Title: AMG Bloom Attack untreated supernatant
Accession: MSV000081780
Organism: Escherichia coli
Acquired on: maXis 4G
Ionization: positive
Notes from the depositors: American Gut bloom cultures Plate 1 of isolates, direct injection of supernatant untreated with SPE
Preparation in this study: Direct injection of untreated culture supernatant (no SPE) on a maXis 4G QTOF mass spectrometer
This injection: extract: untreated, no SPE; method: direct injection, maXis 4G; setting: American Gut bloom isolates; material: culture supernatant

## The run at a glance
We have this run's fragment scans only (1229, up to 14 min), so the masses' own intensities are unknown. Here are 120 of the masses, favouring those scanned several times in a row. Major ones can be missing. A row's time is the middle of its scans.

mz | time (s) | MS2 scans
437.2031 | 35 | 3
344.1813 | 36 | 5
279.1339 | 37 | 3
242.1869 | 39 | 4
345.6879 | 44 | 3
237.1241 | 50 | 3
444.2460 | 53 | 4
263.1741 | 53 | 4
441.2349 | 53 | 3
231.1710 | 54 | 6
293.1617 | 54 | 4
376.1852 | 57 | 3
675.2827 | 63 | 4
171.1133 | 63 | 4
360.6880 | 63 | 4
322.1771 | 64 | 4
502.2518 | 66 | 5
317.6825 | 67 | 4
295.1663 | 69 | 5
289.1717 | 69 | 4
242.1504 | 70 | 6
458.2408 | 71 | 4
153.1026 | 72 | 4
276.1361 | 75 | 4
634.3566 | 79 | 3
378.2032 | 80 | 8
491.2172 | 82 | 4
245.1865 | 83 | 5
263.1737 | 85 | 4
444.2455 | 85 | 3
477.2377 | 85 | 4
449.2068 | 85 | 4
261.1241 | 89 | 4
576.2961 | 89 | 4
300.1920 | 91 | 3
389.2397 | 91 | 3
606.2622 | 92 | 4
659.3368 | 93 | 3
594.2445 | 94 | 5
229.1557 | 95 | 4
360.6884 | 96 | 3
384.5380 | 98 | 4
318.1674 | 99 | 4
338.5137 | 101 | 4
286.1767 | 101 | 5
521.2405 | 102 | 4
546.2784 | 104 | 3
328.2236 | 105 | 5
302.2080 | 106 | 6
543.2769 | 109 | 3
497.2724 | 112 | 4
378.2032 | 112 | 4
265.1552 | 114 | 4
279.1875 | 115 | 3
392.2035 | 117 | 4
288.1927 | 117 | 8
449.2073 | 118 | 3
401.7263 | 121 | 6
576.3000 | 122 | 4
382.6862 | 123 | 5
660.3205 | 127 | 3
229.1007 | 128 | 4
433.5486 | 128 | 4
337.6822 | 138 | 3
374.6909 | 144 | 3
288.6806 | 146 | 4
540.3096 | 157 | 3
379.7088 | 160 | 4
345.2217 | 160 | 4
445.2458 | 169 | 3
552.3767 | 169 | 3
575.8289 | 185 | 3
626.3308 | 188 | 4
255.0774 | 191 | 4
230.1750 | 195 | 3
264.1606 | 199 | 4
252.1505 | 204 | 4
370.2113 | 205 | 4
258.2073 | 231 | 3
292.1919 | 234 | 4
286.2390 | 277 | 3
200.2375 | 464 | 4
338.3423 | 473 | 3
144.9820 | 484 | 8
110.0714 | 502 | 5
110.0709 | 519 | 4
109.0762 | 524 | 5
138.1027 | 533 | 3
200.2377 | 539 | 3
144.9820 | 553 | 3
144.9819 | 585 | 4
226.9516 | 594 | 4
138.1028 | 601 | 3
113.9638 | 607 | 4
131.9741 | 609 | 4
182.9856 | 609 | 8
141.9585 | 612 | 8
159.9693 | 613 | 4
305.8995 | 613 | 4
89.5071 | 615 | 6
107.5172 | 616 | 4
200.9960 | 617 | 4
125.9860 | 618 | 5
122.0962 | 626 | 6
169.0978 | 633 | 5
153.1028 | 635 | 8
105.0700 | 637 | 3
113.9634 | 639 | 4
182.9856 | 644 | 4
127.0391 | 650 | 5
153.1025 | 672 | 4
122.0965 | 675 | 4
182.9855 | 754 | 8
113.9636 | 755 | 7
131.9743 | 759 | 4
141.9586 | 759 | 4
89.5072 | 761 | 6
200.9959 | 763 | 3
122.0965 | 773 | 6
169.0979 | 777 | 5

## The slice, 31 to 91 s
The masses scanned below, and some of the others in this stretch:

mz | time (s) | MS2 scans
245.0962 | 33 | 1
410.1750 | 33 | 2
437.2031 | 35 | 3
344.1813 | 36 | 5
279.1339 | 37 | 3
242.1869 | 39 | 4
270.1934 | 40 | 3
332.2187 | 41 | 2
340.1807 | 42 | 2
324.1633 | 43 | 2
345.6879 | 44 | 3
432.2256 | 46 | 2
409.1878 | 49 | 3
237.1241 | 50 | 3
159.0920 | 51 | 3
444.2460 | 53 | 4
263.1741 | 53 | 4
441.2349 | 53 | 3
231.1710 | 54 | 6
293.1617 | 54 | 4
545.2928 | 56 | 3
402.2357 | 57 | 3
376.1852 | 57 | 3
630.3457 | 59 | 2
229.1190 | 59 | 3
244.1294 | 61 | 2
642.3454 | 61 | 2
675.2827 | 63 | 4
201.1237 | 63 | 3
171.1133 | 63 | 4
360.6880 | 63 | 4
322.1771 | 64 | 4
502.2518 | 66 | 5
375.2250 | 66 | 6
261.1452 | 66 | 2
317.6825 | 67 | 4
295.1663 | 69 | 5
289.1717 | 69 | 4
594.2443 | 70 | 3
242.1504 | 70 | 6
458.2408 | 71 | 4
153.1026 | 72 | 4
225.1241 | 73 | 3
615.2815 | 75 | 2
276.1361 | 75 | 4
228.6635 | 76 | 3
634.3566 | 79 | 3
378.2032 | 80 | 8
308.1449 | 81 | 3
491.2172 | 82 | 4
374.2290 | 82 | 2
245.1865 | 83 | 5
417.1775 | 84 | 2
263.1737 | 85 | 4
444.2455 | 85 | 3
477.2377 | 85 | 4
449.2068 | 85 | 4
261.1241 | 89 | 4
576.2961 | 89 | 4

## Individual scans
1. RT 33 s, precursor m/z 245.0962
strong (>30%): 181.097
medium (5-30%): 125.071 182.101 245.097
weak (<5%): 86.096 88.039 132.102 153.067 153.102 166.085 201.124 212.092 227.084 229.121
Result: Ion formula C10H17N2O3S+; adduct and structure open. (p = 1.00). Likely class: Carboxylic acids and derivatives.
Annotated peaks: 245.097: C10H17N2O3S+ (precursor); 201.124: C9H17N2O3+; 181.097: C9H13N2O2+; 125.071: C6H9N2O+

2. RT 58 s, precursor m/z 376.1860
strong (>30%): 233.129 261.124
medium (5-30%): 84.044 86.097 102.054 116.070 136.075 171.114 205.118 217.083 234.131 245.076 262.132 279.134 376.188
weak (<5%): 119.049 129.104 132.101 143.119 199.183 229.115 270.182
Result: [M+H]+ of C19H25N3O5; probably Pro-Tyr-Pro, O=C(NC(Cc1ccc(O)cc1)C(=O)N1CCCC1C(=O)O)C1CCCN1 or a near isomer. (p = 0.71).
Annotated peaks: 376.188: C19H26N3O5+ (precursor); 279.134: C14H19N2O4+; 261.124: C14H17N2O3+; 233.129: C13H17N2O2+; 217.083: C8H13N2O5+; 205.118: C8H17N2O4+; 171.114: C8H15N2O2+; 136.075: C8H10NO+; 116.070: C5H10NO2+; 102.054: C4H8NO2+; 86.097: C5H12N+; 84.044: C4H6NO+

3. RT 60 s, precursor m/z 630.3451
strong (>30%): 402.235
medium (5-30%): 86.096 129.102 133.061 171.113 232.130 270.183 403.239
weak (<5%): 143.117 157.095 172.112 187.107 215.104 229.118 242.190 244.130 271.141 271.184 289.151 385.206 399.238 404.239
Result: Ion C27H48N7O10+, likely [M+H]+ of C27H47N7O10; structure open. (p = 0.98). Likely class: Polypeptides.
Annotated peaks: 171.113: C8H15N2O2+; 133.061: C4H9N2O3+; 129.102: C6H13N2O+; 86.096: C5H12N+

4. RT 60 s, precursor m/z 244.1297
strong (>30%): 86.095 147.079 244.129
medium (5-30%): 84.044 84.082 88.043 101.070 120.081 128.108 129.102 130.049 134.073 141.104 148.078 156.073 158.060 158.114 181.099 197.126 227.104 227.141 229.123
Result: Ion C10H18N3O4+, likely [M+H]+ of C10H17N3O4; structure open. (p = 0.80).
Possible structures for C10H17N3O4 [M+H]+ (probability): 5-amino-2-(but-3-enylcarbamoylamino)-5-oxopentanoic acid, C=CCCNC(=O)NC(CCC(N)=O)C(=O)O: 6%; Pro-Gln, NC(=O)CCC(NC(=O)C1CCCN1)C(=O)O: 6%; not listed: 88%
Annotated peaks: 244.129: C10H18N3O4+ (precursor); 227.104: C10H15N2O4+; 147.079: C8H9N3+•; 130.049: C5H8NO3+; 129.102: C6H13N2O+; 128.108: C7H14NO+; 120.081: C8H10N+; 101.070: C4H9N2O+; 84.044: C4H6NO+

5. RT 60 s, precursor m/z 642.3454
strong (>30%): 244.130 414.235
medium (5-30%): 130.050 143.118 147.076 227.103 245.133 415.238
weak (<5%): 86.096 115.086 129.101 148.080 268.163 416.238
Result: Ion C28H48N7O10+, likely [M+H]+ of C28H47N7O10; structure open. (p = 0.76).
Annotated peaks: 147.076: C5H11N2O3+; 143.118: C7H15N2O+; 130.050: C5H8NO3+

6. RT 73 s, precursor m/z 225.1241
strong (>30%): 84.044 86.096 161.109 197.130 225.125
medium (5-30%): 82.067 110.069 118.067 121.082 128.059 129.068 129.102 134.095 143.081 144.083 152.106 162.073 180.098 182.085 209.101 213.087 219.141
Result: Ion formula C11H17N2O3+; adduct and structure open.

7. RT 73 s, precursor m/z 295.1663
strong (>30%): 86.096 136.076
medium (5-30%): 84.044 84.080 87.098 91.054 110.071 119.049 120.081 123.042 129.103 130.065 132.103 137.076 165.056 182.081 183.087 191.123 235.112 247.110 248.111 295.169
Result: [M+H]+ of C15H22N2O4; a weak lead is H-Leu-Tyr-OH, CC(C)CC(N)C(=O)NC(Cc1ccc(O)cc1)C(=O)O or something close to it. (p = 0.54).
Annotated peaks: 295.169: C15H23N2O4+ (precursor); 182.081: C9H12NO3+; 136.076: C8H10NO+; 132.103: C6H14NO2+; 130.065: C9H8N+; 129.103: C6H13N2O+; 120.081: C8H10N+; 119.049: C8H7O+; 91.054: C7H7+; 86.096: C5H12N+; 84.080: C5H10N+; 84.044: C4H6NO+

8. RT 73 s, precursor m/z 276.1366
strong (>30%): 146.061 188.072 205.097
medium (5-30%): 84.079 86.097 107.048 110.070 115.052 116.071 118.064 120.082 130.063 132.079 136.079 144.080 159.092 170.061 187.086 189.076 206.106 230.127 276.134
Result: [M+H]+ of C14H17N3O3; probably Alanyl-tryptophan, CC(N)C(=O)NC(Cc1c[nH]c2ccccc12)C(=O)O or a near isomer. (p = 0.70).
Annotated peaks: 276.134: C14H18N3O3+ (precursor); 205.097: C11H13N2O2+; 188.072: C11H10NO2+; 187.086: C11H11N2O+; 170.061: C11H8NO+; 159.092: C10H11N2+; 144.080: C10H10N+; 116.071: C5H10NO2+; 110.070: C5H8N3+; 86.097: C5H12N+

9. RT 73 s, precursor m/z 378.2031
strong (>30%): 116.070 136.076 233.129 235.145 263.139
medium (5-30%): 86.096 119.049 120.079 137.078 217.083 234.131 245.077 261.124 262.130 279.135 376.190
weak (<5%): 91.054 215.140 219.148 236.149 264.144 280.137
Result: [M+H]+ of C19H27N3O5; a weak lead is Tyr-Val-Pro, CC(C)C(NC(=O)C(N)Cc1ccc(O)cc1)C(=O)N1CCCC1C(=O)O or something close to it. (p = 0.69).
Annotated peaks: 279.135: C14H19N2O4+; 263.139: C14H19N2O3+; 261.124: C14H17N2O3+; 235.145: C13H19N2O2+; 233.129: C13H17N2O2+; 219.148: C13H19N2O+; 217.083: C8H13N2O5+; 136.076: C8H10NO+; 119.049: C8H7O+; 116.070: C5H10NO2+; 91.054: C7H7+; 86.096: C5H12N+

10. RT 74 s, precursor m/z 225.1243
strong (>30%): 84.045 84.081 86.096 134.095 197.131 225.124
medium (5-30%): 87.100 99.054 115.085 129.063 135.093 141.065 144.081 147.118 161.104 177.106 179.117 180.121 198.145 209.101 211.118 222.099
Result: Ion C11H17N2O3+, likely [M+H]+ of C11H16N2O3; structure open. (p = 0.73).
Possible structures for C11H18N2O4 [M+H-H2O]+ (probability): Pyroglutamylleucine, CC(C)CC(NC(=O)C1CCC(=O)N1)C(=O)O: 14%; PyroglutamylIsoleucine, CCC(C)C(NC(=O)C1CCC(=O)N1)C(=O)O: 3%; not listed: 83%
Annotated peaks: 225.124: C11H17N2O3+ (precursor); 179.117: C10H15N2O+; 144.081: C10H10N+; 135.093: C8H11N2+; 99.054: C4H7N2O+; 86.096: C5H12N+; 84.081: C5H10N+; 84.045: C4H6NO+

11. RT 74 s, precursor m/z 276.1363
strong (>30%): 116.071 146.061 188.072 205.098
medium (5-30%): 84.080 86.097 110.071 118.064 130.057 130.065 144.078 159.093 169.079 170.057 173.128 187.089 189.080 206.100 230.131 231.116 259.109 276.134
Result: [M+H]+ of C14H17N3O3; a weak lead is Alanyl-tryptophan, CC(N)C(=O)NC(Cc1c[nH]c2ccccc12)C(=O)O or something close to it. (p = 0.57). Likely class: Carboxylic acids and derivatives.
Annotated peaks: 276.134: C14H18N3O3+ (precursor); 259.109: C14H15N2O3+; 205.098: C11H13N2O2+; 189.080: C11H11NO2+•; 188.072: C11H10NO2+; 170.057: C6H8N3O3+; 146.061: C9H8NO+; 130.065: C9H8N+; 116.071: C5H10NO2+; 110.071: C5H8N3+; 86.097: C5H12N+

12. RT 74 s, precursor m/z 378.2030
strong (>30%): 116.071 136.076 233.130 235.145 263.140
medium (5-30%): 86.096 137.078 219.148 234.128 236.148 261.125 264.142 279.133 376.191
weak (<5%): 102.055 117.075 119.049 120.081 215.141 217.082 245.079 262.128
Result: [M+H]+ of C19H27N3O5; a weak lead is Tyr-Val-Pro, CC(C)C(NC(=O)C(N)Cc1ccc(O)cc1)C(=O)N1CCCC1C(=O)O or something close to it. (p = 0.69). Likely class: Carboxylic acids and derivatives.
Annotated peaks: 279.133: C14H19N2O4+; 263.140: C14H19N2O3+; 261.125: C17H15N3+•; 235.145: C13H19N2O2+; 234.128: C17H16N+; 233.130: C13H17N2O2+; 136.076: C8H10NO+; 120.081: C8H10N+; 119.049: C8H7O+; 116.071: C5H10NO2+; 86.096: C5H12N+

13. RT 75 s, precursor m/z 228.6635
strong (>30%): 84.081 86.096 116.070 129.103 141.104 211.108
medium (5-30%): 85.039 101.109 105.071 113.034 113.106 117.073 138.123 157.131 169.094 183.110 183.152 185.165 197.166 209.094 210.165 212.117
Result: No annotation.

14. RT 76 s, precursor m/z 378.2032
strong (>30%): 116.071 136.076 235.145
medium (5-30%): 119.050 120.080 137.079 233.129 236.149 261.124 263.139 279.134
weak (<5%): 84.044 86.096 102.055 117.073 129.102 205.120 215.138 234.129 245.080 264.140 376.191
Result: [M+H]+ of C19H27N3O5; a weak lead is Tyr-Val-Pro, CC(C)C(NC(=O)C(N)Cc1ccc(O)cc1)C(=O)N1CCCC1C(=O)O or something close to it. (p = 0.70).
Annotated peaks: 279.134: C14H19N2O4+; 263.139: C14H19N2O3+; 261.124: C14H17N2O3+; 235.145: C13H19N2O2+; 233.129: C13H17N2O2+; 136.076: C8H10NO+; 120.080: C8H10N+; 119.050: C8H7O+; 116.071: C5H10NO2+

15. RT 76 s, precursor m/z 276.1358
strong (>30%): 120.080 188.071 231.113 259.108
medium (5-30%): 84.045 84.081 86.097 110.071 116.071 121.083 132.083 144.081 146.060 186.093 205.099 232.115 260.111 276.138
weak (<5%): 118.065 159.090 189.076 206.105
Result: [M+H]+ of C14H17N3O3; a weak lead is Alanyl-tryptophan, CC(N)C(=O)NC(Cc1c[nH]c2ccccc12)C(=O)O or something close to it. (p = 0.63).
Annotated peaks: 276.138: C14H18N3O3+ (precursor); 259.108: C14H15N2O3+; 231.113: C13H15N2O2+; 188.071: C11H10NO2+; 186.093: C12H12NO+; 146.060: C9H8NO+; 144.081: C10H10N+; 120.080: C8H10N+; 118.065: C8H8N+; 116.071: C5H10NO2+; 110.071: C5H8N3+; 86.097: C5H12N+; 84.081: C5H10N+; 84.045: C4H6NO+

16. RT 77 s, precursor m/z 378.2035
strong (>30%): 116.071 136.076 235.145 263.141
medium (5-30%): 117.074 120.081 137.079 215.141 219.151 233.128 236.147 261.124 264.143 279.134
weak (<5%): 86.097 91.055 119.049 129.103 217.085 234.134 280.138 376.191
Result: [M+H]+ of C19H27N3O5; probably Tyr-Val-Pro, CC(C)C(NC(=O)C(N)Cc1ccc(O)cc1)C(=O)N1CCCC1C(=O)O or a near isomer. (p = 0.70). Likely class: Carboxylic acids and derivatives.
Annotated peaks: 279.134: C14H19N2O4+; 263.141: C14H19N2O3+; 261.124: C14H17N2O3+; 235.145: C13H19N2O2+; 233.128: C13H17N2O2+; 219.151: C13H19N2O+; 136.076: C8H10NO+; 120.081: C8H10N+; 116.071: C5H10NO2+; 86.097: C5H12N+

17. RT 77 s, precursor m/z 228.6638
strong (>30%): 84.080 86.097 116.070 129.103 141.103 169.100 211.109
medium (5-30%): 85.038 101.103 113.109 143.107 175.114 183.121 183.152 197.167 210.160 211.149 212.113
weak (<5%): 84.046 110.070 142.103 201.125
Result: No confident match or formula.

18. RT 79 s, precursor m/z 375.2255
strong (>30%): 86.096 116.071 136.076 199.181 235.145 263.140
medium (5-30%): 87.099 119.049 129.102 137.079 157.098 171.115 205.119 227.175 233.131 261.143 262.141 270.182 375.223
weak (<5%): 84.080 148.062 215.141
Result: Ion C16H31N4O6+, likely [M+H]+ of C16H30N4O6; structure open. (p = 0.79).
Annotated peaks: 375.223: C16H31N4O6+ (precursor); 270.182: C13H24N3O3+; 263.140: C14H19N2O3+; 261.143: C11H21N2O5+; 235.145: C13H19N2O2+; 227.175: C12H23N2O2+; 205.119: C8H17N2O4+; 199.181: C11H23N2O+; 157.098: C7H13N2O2+; 136.076: C8H10NO+; 129.102: C6H13N2O+; 119.049: C8H7O+; 116.071: C5H10NO2+; 86.096: C5H12N+; 84.080: C5H10N+

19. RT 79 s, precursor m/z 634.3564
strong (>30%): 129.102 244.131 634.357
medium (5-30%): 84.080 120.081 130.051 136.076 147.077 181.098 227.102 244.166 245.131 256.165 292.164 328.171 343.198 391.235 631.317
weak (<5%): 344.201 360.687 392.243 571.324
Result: Ion C30H48N7O8+, likely [M+H]+ of C30H47N7O8; structure open. (p = 0.95). Likely class: Carboxylic acids and derivatives.
Possible structures for C30H47N7O8 [M+H]+ (probability): CC(C)C(NC(=O)C(CCCCN)NC(=O)C(N)Cc1ccc(O)cc1)C(=O)N1CCCC1C(=O)NC(CCC(N)=O)C(=O)O (in silico): 21%; CC(C)C(NC(=O)C(Cc1ccc(O)cc1)NC(=O)C(N)CCCCN)C(=O)N1CCCC1C(=O)NC(CCC(N)=O)C(=O)O (in silico): 4%; not listed: 75%
Annotated peaks: 634.357: C30H48N7O8+ (precursor); 571.324: C29H43N6O6+; 343.198: C15H27N4O5+; 256.165: C12H22N3O3+; 245.131: C19H17+; 244.166: C11H22N3O3+; 227.102: C10H15N2O4+; 181.098: C9H13N2O2+; 147.077: C5H11N2O3+; 136.076: C8H10NO+; 130.051: C5H8NO3+; 129.102: C6H13N2O+; 120.081: C8H10N+; 84.080: C5H10N+

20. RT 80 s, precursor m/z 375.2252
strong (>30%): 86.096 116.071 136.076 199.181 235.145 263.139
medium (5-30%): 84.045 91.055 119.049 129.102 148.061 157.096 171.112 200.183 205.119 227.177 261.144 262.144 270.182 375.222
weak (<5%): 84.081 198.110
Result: Ion C16H31N4O6+, likely [M+H]+ of C16H30N4O6; structure open. (p = 0.79).
Annotated peaks: 375.222: C16H31N4O6+ (precursor); 270.182: C13H24N3O3+; 263.139: C14H19N2O3+; 262.144: C15H20NO3+; 261.144: C11H21N2O5+; 235.145: C13H19N2O2+; 227.177: C12H23N2O2+; 205.119: C8H17N2O4+; 199.181: C11H23N2O+; 171.112: C8H15N2O2+; 157.096: C7H13N2O2+; 148.061: C5H10NO4+; 136.076: C8H10NO+; 129.102: C6H13N2O+; 119.049: C8H7O+; 116.071: C5H10NO2+; 91.055: C7H7+; 86.096: C5H12N+; 84.081: C5H10N+; 84.045: C4H6NO+

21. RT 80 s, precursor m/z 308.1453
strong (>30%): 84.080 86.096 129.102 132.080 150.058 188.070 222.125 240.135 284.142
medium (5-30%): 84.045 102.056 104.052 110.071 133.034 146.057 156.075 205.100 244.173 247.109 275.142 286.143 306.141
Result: Low-mass fragments fit 102.056 C4H8NO2+, 86.096 C5H12N+, 84.080 C5H10N+, 84.045 C4H6NO+.

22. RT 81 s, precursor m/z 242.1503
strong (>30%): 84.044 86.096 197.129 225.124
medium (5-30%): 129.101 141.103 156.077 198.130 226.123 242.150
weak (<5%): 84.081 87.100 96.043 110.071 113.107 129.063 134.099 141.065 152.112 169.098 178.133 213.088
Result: Elutes with scan 10, and the two masses fit one molecule, C11H16N2O3, as [M+H]+ there and [M+NH4]+ here. Without that clue: [M+H]+ of C11H19N3O3; a weak lead is CC(C)CC1NC(=O)C(CCC(N)=O)NC1=O or something close to it. (p = 0.61). Likely class: Carboxylic acids and derivatives.
Annotated peaks: 242.150: C11H20N3O3+ (precursor); 225.124: C11H17N2O3+; 197.129: C10H17N2O2+; 156.077: C6H10N3O2+; 141.103: C7H13N2O+; 129.101: C6H13N2O+; 110.071: C5H8N3+; 86.096: C5H12N+; 84.044: C4H6NO+

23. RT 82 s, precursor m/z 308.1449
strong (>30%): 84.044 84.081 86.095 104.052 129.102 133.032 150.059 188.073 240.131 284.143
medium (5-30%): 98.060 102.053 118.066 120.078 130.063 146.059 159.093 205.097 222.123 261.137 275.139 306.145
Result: Low-mass fragments fit 118.066 C8H8N+, 84.081 C5H10N+, 84.044 C4H6NO+.

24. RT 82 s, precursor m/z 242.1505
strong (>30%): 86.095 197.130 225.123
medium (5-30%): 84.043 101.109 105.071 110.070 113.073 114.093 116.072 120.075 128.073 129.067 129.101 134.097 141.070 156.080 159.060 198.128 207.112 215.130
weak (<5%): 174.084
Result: Elutes with scan 10, and together they fit one molecule, C11H16N2O3, as [M+H]+ there and [M+NH4]+ here. From this scan alone: [M+H]+ of C11H19N3O3; a weak lead is CC(C)CC1NC(=O)C(CCC(N)=O)NC1=O or something close to it. A better scan would help confirm this. (p = 0.63).
Annotated peaks: 225.123: C11H17N2O3+; 207.112: C11H15N2O2+; 197.130: C10H17N2O2+; 134.097: C9H12N+; 129.067: C5H9N2O2+; 105.071: C8H9+

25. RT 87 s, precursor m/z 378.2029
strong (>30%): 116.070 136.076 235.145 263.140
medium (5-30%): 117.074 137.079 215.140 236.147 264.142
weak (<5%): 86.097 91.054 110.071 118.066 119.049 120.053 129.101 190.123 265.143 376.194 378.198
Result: [M+H]+ of C19H27N3O5; probably Tyr-Val-Pro, CC(C)C(NC(=O)C(N)Cc1ccc(O)cc1)C(=O)N1CCCC1C(=O)O or a near isomer. (p = 0.70).
Annotated peaks: 263.140: C14H19N2O3+; 235.145: C13H19N2O2+; 215.140: C10H19N2O3+; 136.076: C8H10NO+; 119.049: C8H7O+; 116.070: C5H10NO2+; 91.054: C7H7+

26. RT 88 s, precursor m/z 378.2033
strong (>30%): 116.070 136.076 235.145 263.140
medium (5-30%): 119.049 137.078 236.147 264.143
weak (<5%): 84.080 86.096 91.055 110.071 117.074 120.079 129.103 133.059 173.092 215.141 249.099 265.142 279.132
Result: [M+H]+ of C19H27N3O5; probably Tyr-Val-Pro, CC(C)C(NC(=O)C(N)Cc1ccc(O)cc1)C(=O)N1CCCC1C(=O)O or a near isomer. (p = 0.70).
Annotated peaks: 263.140: C14H19N2O3+; 235.145: C13H19N2O2+; 136.076: C8H10NO+; 119.049: C8H7O+; 116.070: C5H10NO2+

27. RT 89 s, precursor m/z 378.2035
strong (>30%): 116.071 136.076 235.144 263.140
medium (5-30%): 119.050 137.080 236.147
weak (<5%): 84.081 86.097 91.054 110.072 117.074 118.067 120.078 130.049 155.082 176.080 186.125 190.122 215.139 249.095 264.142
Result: [M+H]+ of C19H27N3O5; probably Tyr-Val-Pro, CC(C)C(NC(=O)C(N)Cc1ccc(O)cc1)C(=O)N1CCCC1C(=O)O or a near isomer. (p = 0.78).
Annotated peaks: 263.140: C14H19N2O3+; 235.144: C13H19N2O2+; 136.076: C8H10NO+; 119.050: C8H7O+; 116.071: C5H10NO2+

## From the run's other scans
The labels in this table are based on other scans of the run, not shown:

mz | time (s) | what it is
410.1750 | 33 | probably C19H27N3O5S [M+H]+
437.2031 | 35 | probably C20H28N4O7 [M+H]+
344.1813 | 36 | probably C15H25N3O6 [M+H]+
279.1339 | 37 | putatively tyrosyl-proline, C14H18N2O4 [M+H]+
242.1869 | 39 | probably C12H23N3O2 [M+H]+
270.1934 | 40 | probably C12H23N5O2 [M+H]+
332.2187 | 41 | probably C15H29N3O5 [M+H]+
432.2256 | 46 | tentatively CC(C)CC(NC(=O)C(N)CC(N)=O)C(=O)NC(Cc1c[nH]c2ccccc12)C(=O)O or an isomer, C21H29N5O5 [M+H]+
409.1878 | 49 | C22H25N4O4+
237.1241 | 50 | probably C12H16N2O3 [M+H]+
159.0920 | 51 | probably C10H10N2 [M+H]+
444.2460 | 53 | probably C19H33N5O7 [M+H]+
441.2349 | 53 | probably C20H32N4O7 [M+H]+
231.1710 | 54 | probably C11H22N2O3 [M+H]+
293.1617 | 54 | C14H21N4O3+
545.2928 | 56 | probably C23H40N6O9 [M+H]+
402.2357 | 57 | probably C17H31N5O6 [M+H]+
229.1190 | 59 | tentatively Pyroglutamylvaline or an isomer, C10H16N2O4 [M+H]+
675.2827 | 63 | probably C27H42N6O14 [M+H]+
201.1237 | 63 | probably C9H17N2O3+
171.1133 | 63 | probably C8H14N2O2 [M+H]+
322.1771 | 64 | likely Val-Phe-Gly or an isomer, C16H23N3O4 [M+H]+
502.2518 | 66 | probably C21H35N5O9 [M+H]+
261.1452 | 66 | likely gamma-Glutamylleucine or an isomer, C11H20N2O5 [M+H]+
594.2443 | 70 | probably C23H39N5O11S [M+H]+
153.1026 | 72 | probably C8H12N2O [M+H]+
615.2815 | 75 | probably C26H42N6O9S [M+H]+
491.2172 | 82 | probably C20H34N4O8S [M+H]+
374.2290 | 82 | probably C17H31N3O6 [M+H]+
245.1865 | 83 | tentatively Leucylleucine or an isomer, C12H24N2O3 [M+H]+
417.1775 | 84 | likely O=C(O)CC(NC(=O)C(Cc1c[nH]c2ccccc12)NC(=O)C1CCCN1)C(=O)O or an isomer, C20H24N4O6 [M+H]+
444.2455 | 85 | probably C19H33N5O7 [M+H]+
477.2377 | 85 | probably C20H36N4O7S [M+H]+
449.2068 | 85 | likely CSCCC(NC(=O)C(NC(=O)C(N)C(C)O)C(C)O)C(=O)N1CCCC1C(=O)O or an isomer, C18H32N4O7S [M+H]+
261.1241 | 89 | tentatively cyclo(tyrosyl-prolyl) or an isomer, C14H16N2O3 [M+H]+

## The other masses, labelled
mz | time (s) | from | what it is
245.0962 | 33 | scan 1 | C10H17N2O3S+
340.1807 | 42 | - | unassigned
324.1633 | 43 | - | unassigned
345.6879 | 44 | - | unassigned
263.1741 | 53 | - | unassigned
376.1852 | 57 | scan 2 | likely Pro-Tyr-Pro or an isomer, C19H25N3O5 [M+H]+
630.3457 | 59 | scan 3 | probably C27H47N7O10 [M+H]+
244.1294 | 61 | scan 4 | probably C10H17N3O4 [M+H]+
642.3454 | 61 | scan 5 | probably C28H47N7O10 [M+H]+
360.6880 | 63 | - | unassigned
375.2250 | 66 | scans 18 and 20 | probably C16H30N4O6 [M+H]+
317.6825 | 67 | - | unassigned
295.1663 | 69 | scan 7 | tentatively H-Leu-Tyr-OH or an isomer, C15H22N2O4 [M+H]+
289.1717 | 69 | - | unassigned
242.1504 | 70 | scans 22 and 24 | tentatively CC(C)CC1NC(=O)C(CCC(N)=O)NC1=O or an isomer, C11H19N3O3 [M+H]+
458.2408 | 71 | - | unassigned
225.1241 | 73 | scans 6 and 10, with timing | probably [M+H-NH3]+ of the molecule that gives 242.1504 (tentatively CC(C)CC1NC(=O)C(CCC(N)=O)NC1=O or an isomer)
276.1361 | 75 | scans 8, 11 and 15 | likely Alanyl-tryptophan or an isomer, C14H17N3O3 [M+H]+
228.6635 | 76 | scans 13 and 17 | unassigned
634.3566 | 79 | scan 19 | probably C30H47N7O8 [M+H]+
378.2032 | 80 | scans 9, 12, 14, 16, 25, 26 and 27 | likely Tyr-Val-Pro or an isomer, C19H27N3O5 [M+H]+
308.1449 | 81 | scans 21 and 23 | unassigned
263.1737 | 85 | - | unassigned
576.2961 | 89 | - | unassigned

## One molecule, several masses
- At 70 s, 2 masses probably come from one molecule, tentatively CC(C)CC1NC(=O)C(CCC(N)=O)NC1=O or an isomer (C11H19N3O3): 242.1504 [M+H]+ and 225.1241 [M+H-NH3]+.